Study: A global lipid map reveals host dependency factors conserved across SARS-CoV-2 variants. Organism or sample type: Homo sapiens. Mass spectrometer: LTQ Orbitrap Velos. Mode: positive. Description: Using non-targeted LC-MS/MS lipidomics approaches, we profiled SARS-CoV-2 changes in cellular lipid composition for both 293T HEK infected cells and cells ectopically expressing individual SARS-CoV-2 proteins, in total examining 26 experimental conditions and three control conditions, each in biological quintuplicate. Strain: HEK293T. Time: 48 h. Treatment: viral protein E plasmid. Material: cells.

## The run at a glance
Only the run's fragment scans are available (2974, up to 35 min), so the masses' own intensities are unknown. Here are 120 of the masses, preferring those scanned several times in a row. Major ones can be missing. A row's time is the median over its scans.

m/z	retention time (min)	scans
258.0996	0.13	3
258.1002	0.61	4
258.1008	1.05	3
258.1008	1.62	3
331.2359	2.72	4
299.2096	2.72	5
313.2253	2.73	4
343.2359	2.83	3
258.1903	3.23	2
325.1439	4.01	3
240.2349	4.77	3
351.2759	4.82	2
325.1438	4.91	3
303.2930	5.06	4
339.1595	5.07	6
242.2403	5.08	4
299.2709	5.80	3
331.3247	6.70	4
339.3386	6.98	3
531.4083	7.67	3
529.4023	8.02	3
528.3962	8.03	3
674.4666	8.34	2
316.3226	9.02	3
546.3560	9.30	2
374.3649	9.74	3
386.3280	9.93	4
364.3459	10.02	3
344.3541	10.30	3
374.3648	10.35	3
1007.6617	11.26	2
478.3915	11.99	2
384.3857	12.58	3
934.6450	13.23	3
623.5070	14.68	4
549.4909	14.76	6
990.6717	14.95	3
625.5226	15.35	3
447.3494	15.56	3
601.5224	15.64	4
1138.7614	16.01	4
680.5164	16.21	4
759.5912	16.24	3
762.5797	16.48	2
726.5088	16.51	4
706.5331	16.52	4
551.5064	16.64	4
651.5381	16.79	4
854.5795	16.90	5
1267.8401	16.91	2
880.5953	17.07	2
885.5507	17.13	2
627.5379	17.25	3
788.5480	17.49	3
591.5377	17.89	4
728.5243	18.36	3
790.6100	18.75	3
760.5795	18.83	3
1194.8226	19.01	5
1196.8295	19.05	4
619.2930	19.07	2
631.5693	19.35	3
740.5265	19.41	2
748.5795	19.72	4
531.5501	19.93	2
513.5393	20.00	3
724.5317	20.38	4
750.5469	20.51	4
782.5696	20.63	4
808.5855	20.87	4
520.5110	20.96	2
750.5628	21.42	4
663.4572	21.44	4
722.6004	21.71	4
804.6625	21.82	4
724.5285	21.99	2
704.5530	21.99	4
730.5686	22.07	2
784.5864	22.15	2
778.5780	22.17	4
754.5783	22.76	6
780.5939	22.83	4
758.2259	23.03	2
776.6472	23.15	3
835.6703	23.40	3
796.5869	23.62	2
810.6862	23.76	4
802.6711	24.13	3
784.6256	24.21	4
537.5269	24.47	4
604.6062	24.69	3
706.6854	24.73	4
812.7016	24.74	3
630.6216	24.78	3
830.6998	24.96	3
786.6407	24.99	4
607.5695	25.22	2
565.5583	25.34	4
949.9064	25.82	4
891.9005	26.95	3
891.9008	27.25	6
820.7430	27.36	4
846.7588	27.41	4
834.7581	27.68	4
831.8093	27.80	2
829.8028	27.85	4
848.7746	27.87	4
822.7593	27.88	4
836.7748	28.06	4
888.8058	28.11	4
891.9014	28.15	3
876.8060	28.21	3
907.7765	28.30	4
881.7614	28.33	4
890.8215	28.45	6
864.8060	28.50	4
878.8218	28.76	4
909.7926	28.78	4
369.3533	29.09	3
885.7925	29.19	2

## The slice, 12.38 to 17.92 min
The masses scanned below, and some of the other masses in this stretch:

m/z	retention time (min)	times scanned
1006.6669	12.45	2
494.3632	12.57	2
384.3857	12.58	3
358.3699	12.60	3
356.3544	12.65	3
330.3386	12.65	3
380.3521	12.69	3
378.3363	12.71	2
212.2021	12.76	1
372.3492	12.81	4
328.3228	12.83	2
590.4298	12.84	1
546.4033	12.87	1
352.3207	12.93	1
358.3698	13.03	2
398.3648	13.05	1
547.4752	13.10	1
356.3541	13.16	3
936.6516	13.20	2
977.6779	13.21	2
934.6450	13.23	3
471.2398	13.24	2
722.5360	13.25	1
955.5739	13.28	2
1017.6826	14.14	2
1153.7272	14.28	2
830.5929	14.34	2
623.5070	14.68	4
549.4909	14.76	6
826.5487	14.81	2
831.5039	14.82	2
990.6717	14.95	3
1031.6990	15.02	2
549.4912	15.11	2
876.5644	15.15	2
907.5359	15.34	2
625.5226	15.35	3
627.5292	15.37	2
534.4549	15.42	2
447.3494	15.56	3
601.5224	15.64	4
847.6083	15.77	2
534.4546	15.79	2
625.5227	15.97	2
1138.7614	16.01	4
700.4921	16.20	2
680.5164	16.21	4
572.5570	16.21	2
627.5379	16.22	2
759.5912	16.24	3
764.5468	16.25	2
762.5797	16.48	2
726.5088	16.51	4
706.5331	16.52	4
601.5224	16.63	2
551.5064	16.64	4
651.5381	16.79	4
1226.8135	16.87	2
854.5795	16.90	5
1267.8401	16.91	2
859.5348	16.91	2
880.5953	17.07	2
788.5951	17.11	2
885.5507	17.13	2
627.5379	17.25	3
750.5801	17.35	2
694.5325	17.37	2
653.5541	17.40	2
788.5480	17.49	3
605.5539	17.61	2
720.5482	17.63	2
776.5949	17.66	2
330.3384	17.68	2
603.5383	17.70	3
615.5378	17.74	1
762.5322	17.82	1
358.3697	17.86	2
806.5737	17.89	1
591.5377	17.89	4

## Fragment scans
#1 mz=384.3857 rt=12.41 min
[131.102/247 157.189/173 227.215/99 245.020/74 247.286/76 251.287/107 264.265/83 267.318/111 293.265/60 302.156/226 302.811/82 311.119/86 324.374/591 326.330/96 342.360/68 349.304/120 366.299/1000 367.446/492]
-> Ion formula probably C24H50NO2+. Some main peaks are unassigned, so the spectrum may be mixed.

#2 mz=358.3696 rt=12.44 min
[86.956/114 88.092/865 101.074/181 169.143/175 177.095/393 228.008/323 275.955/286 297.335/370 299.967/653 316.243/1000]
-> Ion formula probably C22H48NO2+. Some main peaks are unassigned, so the spectrum may be mixed.

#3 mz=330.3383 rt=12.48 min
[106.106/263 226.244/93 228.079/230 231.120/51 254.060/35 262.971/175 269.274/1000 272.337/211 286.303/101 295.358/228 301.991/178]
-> Composition C20H44NO2+; not identified further. Some main peaks are unassigned, so the spectrum may be mixed.

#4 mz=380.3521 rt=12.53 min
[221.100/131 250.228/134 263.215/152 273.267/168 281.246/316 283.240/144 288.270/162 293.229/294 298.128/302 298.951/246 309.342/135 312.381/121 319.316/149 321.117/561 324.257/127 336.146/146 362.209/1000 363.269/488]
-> Ion formula probably C22H47NNaO2+. This ion alone may not settle the call. Some main peaks are unassigned, so the spectrum may be mixed.

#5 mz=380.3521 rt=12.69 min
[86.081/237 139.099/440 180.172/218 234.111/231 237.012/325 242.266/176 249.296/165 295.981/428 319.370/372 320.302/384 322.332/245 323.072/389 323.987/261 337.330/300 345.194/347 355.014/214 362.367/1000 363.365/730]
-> Composition C22H47NNaO2+; not identified further. This ion alone may not settle the call. Some main peaks are unassigned, so the spectrum may be mixed.

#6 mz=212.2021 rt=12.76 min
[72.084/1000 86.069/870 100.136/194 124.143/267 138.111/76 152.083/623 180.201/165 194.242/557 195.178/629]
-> Ion formula probably C13H26NO+. This scan alone may not settle the call. Some main peaks are unassigned, so the spectrum may be mixed.

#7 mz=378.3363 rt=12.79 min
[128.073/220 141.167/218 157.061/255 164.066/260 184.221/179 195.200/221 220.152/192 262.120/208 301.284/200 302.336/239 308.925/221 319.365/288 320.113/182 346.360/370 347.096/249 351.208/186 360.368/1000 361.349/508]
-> Composition C22H45NNaO2+; not identified further. This ion alone may not settle the call. Some main peaks are unassigned, so the spectrum may be mixed.

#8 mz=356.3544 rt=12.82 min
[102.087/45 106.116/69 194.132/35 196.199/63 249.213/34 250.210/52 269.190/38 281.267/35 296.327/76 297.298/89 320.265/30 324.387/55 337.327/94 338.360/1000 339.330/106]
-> Ion formula probably C22H46NO2+. Some main peaks are unassigned, so the spectrum may be mixed.

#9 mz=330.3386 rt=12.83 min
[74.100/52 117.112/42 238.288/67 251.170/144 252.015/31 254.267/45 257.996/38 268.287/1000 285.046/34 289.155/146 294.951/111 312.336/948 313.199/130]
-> Ion formula probably C20H44NO2+. Some main peaks are unassigned, so the spectrum may be mixed.

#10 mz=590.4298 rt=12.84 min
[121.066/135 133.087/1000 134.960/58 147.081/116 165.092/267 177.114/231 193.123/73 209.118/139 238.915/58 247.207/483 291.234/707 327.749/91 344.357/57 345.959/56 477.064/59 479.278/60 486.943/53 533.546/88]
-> [M+NH4]+ of C31H56O9; a weak lead is CCCCCCCCCc1ccc(OCCOCCOCCOCCOCCOCCOCCOCCO)cc1 or something close to it.
Assigned peaks: 291.234 = C19H31O2+; 247.207 = C17H27O+; 209.118 = C12H17O3+; 193.123 = C12H17O2+; 165.092 = C10H13O2+; 147.081 = C10H11O+; 121.066 = C8H9O+
Candidates for C31H56O9 [M+NH4]+, with the chance of each: CCCCCCCCCc1ccc(OCCOCCOCCOCCOCCOCCOCCOCCO)cc1: 0.33; CCC(C)CCC(CC)c1ccc(OCCOCCOCCOCCOCCOCCOCCOCCO)cc1: 0.04; CCCCCCC(C)(C)c1ccc(OCCOCCOCCOCCOCCOCCOCCOCCO)cc1: 0.04; CCCCC(CCCC)c1ccc(OCCOCCOCCOCCOCCOCCOCCOCCO)cc1: 0.03; other: 0.56

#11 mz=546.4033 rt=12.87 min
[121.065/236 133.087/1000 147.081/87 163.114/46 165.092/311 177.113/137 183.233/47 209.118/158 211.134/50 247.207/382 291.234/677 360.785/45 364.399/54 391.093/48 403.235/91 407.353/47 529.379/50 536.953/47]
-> [M+NH4]+ of C29H52O8; a weak lead is CCCCCCCCCc1ccc(OCCOCCOCCOCCOCCOCCOCCO)cc1 or something close to it.
Assigned peaks: 403.235 = C20H35O8+; 291.234 = C19H31O2+; 247.207 = C17H27O+; 211.134 = C12H19O3+; 209.118 = C12H17O3+; 165.092 = C10H13O2+; 147.081 = C10H11O+; 121.065 = C8H9O+
Candidates for C29H52O8 [M+NH4]+, with the chance of each: CCCCCCCCCc1ccc(OCCOCCOCCOCCOCCOCCOCCO)cc1: 0.21; CCCCCCC(C)(C)c1ccc(OCCOCCOCCOCCOCCOCCOCCO)cc1: 0.17; other: 0.62

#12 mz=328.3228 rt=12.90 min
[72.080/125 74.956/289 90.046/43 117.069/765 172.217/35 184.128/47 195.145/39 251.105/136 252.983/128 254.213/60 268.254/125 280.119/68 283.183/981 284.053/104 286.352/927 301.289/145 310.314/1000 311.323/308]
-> Composition C20H42NO2+; not identified further. Some main peaks are unassigned, so the spectrum may be mixed.

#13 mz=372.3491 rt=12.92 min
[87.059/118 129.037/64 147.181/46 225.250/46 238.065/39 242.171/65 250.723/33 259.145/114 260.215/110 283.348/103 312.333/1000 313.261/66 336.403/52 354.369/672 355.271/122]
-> Ion formula probably C22H46NO3+. Some main peaks are unassigned, so the spectrum may be mixed.

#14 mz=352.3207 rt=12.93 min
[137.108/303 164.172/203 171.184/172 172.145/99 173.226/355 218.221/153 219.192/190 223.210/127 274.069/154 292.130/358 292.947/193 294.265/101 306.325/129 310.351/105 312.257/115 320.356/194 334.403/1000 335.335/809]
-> Ion formula probably C20H43NNaO2+. This ion alone may not settle the call. Some main peaks are unassigned, so the spectrum may be mixed.

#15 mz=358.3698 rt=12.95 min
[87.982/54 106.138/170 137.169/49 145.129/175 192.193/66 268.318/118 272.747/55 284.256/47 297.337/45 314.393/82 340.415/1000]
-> Ion formula probably C22H48NO2+.

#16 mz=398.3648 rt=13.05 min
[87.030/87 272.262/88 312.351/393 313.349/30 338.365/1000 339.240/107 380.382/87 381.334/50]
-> Composition C24H48NO3+; not identified further. This scan alone may not settle the call.

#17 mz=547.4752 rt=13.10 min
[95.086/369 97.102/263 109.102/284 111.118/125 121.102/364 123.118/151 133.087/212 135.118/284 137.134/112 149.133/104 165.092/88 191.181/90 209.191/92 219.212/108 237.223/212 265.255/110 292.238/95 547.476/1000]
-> Composition C35H63O4+; not identified further.
Assigned peaks: 547.476 = C35H63O4+ (precursor); 265.255 = C18H33O+; 237.223 = C16H29O+; 219.212 = C16H27+; 209.191 = C14H25O+; 191.181 = C14H23+; 165.092 = C10H13O2+; 149.133 = C11H17+; 137.134 = C10H17+; 135.118 = C10H15+; 123.118 = C9H15+; 121.102 = C9H13+; 111.118 = C8H15+; 109.102 = C8H13+; 97.102 = C7H13+; 95.086 = C7H11+

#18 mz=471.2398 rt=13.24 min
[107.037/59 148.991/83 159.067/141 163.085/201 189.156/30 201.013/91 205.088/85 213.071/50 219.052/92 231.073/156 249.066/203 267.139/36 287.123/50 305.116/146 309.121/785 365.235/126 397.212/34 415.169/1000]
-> Composition C27H35O7+; not identified further. This scan alone may not settle the call. Some main peaks are unassigned, so the spectrum may be mixed.

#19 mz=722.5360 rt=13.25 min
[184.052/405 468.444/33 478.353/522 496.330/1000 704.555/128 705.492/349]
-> Ion formula probably C38H77NO9P+. This scan alone may not settle the call.

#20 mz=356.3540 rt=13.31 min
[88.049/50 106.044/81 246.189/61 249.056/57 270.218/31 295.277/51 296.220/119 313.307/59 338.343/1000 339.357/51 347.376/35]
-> Likely formula C22H45NO2 ([M+H]+, ion C22H46NO2+).
Assigned peaks: 338.343 = C22H44NO+

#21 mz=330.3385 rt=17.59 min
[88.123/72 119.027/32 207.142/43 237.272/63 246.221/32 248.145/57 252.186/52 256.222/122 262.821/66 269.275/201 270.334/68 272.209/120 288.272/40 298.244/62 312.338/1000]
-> Ion formula probably C20H44NO2+. Some main peaks are unassigned, so the spectrum may be mixed.

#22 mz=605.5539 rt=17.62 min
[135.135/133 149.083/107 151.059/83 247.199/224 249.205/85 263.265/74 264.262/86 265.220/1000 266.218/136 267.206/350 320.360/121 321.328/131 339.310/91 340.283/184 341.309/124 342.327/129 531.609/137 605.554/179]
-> Composition C39H73O4+; not identified further. This scan alone may not settle the call. Some main peaks are unassigned, so the spectrum may be mixed.

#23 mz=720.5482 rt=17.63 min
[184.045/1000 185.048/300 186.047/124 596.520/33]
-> Candidate ion formulas, none certain: C39H80NO6P2+, score 0.25.

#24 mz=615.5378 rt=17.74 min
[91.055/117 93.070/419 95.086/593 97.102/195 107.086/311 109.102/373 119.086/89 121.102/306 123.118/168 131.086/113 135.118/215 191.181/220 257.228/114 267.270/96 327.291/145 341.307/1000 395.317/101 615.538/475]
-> Ion formula probably C40H71O4+. Class: Glycerolipids.
Assigned peaks: 615.538 = C40H71O4+ (precursor); 395.317 = C24H43O4+; 341.307 = C21H41O3+; 327.291 = C20H39O3+; 267.270 = C18H35O+; 257.228 = C19H29+; 191.181 = C14H23+; 135.118 = C10H15+; 131.086 = C10H11+; 123.118 = C9H15+; 121.102 = C9H13+; 119.086 = C9H11+; 109.102 = C8H13+; 107.086 = C8H11+; 97.102 = C7H13+; 95.086 = C7H11+; 93.070 = C7H9+; 91.055 = C7H7+

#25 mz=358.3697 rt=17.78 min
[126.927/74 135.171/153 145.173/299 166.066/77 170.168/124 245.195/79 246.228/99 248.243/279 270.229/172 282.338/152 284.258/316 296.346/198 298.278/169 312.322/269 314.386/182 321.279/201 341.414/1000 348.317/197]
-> Ion formula probably C22H48NO2+.

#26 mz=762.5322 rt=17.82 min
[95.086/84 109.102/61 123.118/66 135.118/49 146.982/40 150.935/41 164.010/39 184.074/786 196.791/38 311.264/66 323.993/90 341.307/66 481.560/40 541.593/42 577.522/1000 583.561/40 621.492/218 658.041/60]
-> Likely formula C40H76NO10P ([M+H]+, ion C40H77NO10P+). Class: Glycerophospholipids.
Assigned peaks: 621.492 = C37H68NO4P+•; 577.522 = C37H69O4+; 341.307 = C21H41O3+; 184.074 = C5H15NO4P+; 135.118 = C10H15+; 123.118 = C9H15+; 109.102 = C8H13+; 95.086 = C7H11+

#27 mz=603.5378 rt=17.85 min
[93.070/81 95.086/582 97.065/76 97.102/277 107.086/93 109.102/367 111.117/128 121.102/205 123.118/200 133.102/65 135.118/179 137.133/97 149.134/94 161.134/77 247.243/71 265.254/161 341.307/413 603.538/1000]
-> Likely formula C39H72O5 ([M+H-H2O]+, ion C39H71O4+). Class: Glycerolipids.
Assigned peaks: 603.538 = C39H71O4+ (precursor); 341.307 = C21H41O3+; 265.254 = C18H33O+; 247.243 = C18H31+; 161.134 = C12H17+; 149.134 = C11H17+; 137.133 = C10H17+; 135.118 = C10H15+; 133.102 = C10H13+; 123.118 = C9H15+; 121.102 = C9H13+; 111.117 = C8H15+; 109.102 = C8H13+; 107.086 = C8H11+; 97.102 = C7H13+; 97.065 = C6H9O+; 95.086 = C7H11+; 93.070 = C7H9+

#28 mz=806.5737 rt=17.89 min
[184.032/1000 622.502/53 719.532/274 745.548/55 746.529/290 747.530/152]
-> Tentatively the lipid PC 38:6 (C46H80NO8P, [M+H]+). This scan alone may not settle the call.
Assigned peaks: 746.529 = C44H75O7P+•; 622.502 = C44H64NO+

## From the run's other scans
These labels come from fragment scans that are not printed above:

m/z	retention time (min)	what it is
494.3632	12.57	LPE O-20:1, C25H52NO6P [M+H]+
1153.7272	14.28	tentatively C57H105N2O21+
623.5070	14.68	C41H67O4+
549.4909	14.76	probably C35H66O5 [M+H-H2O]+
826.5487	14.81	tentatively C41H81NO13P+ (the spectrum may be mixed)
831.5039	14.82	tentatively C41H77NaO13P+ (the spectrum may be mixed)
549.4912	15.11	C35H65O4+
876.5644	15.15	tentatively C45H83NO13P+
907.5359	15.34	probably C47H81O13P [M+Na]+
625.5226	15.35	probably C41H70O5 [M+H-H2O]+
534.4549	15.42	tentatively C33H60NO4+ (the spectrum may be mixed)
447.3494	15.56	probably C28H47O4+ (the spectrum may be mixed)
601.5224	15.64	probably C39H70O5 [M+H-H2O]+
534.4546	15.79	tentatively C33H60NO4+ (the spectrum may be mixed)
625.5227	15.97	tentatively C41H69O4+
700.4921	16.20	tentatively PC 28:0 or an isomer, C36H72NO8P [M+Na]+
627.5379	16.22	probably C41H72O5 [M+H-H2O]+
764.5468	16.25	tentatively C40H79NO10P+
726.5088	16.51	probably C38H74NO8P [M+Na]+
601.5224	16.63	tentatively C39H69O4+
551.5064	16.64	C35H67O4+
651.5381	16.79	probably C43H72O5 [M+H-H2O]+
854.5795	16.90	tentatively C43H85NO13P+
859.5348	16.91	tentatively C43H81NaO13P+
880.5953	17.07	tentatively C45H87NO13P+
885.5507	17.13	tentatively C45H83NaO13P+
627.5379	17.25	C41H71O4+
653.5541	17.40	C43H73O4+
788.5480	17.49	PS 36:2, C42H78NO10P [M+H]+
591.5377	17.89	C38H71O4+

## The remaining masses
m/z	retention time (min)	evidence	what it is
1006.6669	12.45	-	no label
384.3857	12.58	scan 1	tentatively C24H50NO2+ (the spectrum may be mixed)
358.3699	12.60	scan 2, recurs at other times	tentatively C22H48NO2+ (the spectrum may be mixed) (perhaps background, or a peak's tail)
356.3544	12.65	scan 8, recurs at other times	tentatively C22H46NO2+ (the spectrum may be mixed) (perhaps background, or a peak's tail)
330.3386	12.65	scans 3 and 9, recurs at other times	probably C20H44NO2+ (the spectrum may be mixed) (perhaps background, or a peak's tail)
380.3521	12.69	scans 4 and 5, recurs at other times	tentatively C22H47NNaO2+ (the spectrum may be mixed) (perhaps background, or a peak's tail)
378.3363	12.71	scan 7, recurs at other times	probably C22H45NNaO2+ (the spectrum may be mixed) (perhaps background, or a peak's tail)
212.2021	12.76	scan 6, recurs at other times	tentatively C13H26NO+ (the spectrum may be mixed) (perhaps background, or a peak's tail)
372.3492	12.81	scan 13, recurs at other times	tentatively C22H46NO3+ (the spectrum may be mixed) (perhaps background, or a peak's tail)
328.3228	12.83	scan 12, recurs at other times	probably C20H42NO2+ (the spectrum may be mixed) (perhaps background, or a peak's tail)
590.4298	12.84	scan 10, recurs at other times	tentatively CCCCCCCCCc1ccc(OCCOCCOCCOCCOCCOCCOCCOCCO)cc1 or an isomer, C31H56O9 [M+NH4]+, usually a lab contaminant (perhaps background, or a peak's tail)
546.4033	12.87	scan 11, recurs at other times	tentatively CCCCCCCCCc1ccc(OCCOCCOCCOCCOCCOCCOCCO)cc1 or an isomer, C29H52O8 [M+NH4]+, usually a lab contaminant (perhaps background, or a peak's tail)
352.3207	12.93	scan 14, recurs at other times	tentatively C20H43NNaO2+ (the spectrum may be mixed) (perhaps background, or a peak's tail)
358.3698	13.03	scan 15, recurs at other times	tentatively C22H48NO2+ (perhaps background, or a peak's tail)
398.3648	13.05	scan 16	probably C24H48NO3+
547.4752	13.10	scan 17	C35H63O4+
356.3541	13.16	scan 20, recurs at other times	probably C22H45NO2 [M+H]+ (perhaps background, or a peak's tail)
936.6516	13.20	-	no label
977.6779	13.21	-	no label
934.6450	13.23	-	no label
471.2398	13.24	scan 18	probably C27H35O7+ (the spectrum may be mixed)
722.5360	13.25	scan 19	tentatively C38H77NO9P+
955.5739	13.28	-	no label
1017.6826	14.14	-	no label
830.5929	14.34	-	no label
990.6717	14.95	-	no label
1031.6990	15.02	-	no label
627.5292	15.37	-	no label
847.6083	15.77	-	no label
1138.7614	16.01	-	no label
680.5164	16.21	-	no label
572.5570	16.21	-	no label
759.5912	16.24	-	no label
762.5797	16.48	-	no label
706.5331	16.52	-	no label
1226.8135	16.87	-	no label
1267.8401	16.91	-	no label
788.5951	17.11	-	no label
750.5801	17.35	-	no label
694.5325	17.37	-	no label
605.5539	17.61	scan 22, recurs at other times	probably C39H73O4+ (the spectrum may be mixed) (perhaps background, or a peak's tail)
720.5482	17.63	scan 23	no label
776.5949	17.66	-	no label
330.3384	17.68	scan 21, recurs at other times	tentatively C20H44NO2+ (the spectrum may be mixed) (perhaps background, or a peak's tail)
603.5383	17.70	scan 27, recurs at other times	probably C39H72O5 [M+H-H2O]+ (perhaps background, or a peak's tail)
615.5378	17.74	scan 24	tentatively C40H71O4+
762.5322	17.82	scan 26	probably C40H76NO10P [M+H]+
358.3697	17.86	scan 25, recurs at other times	tentatively C22H48NO2+ (perhaps background, or a peak's tail)
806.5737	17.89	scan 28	tentatively PC 38:6, C46H80NO8P [M+H]+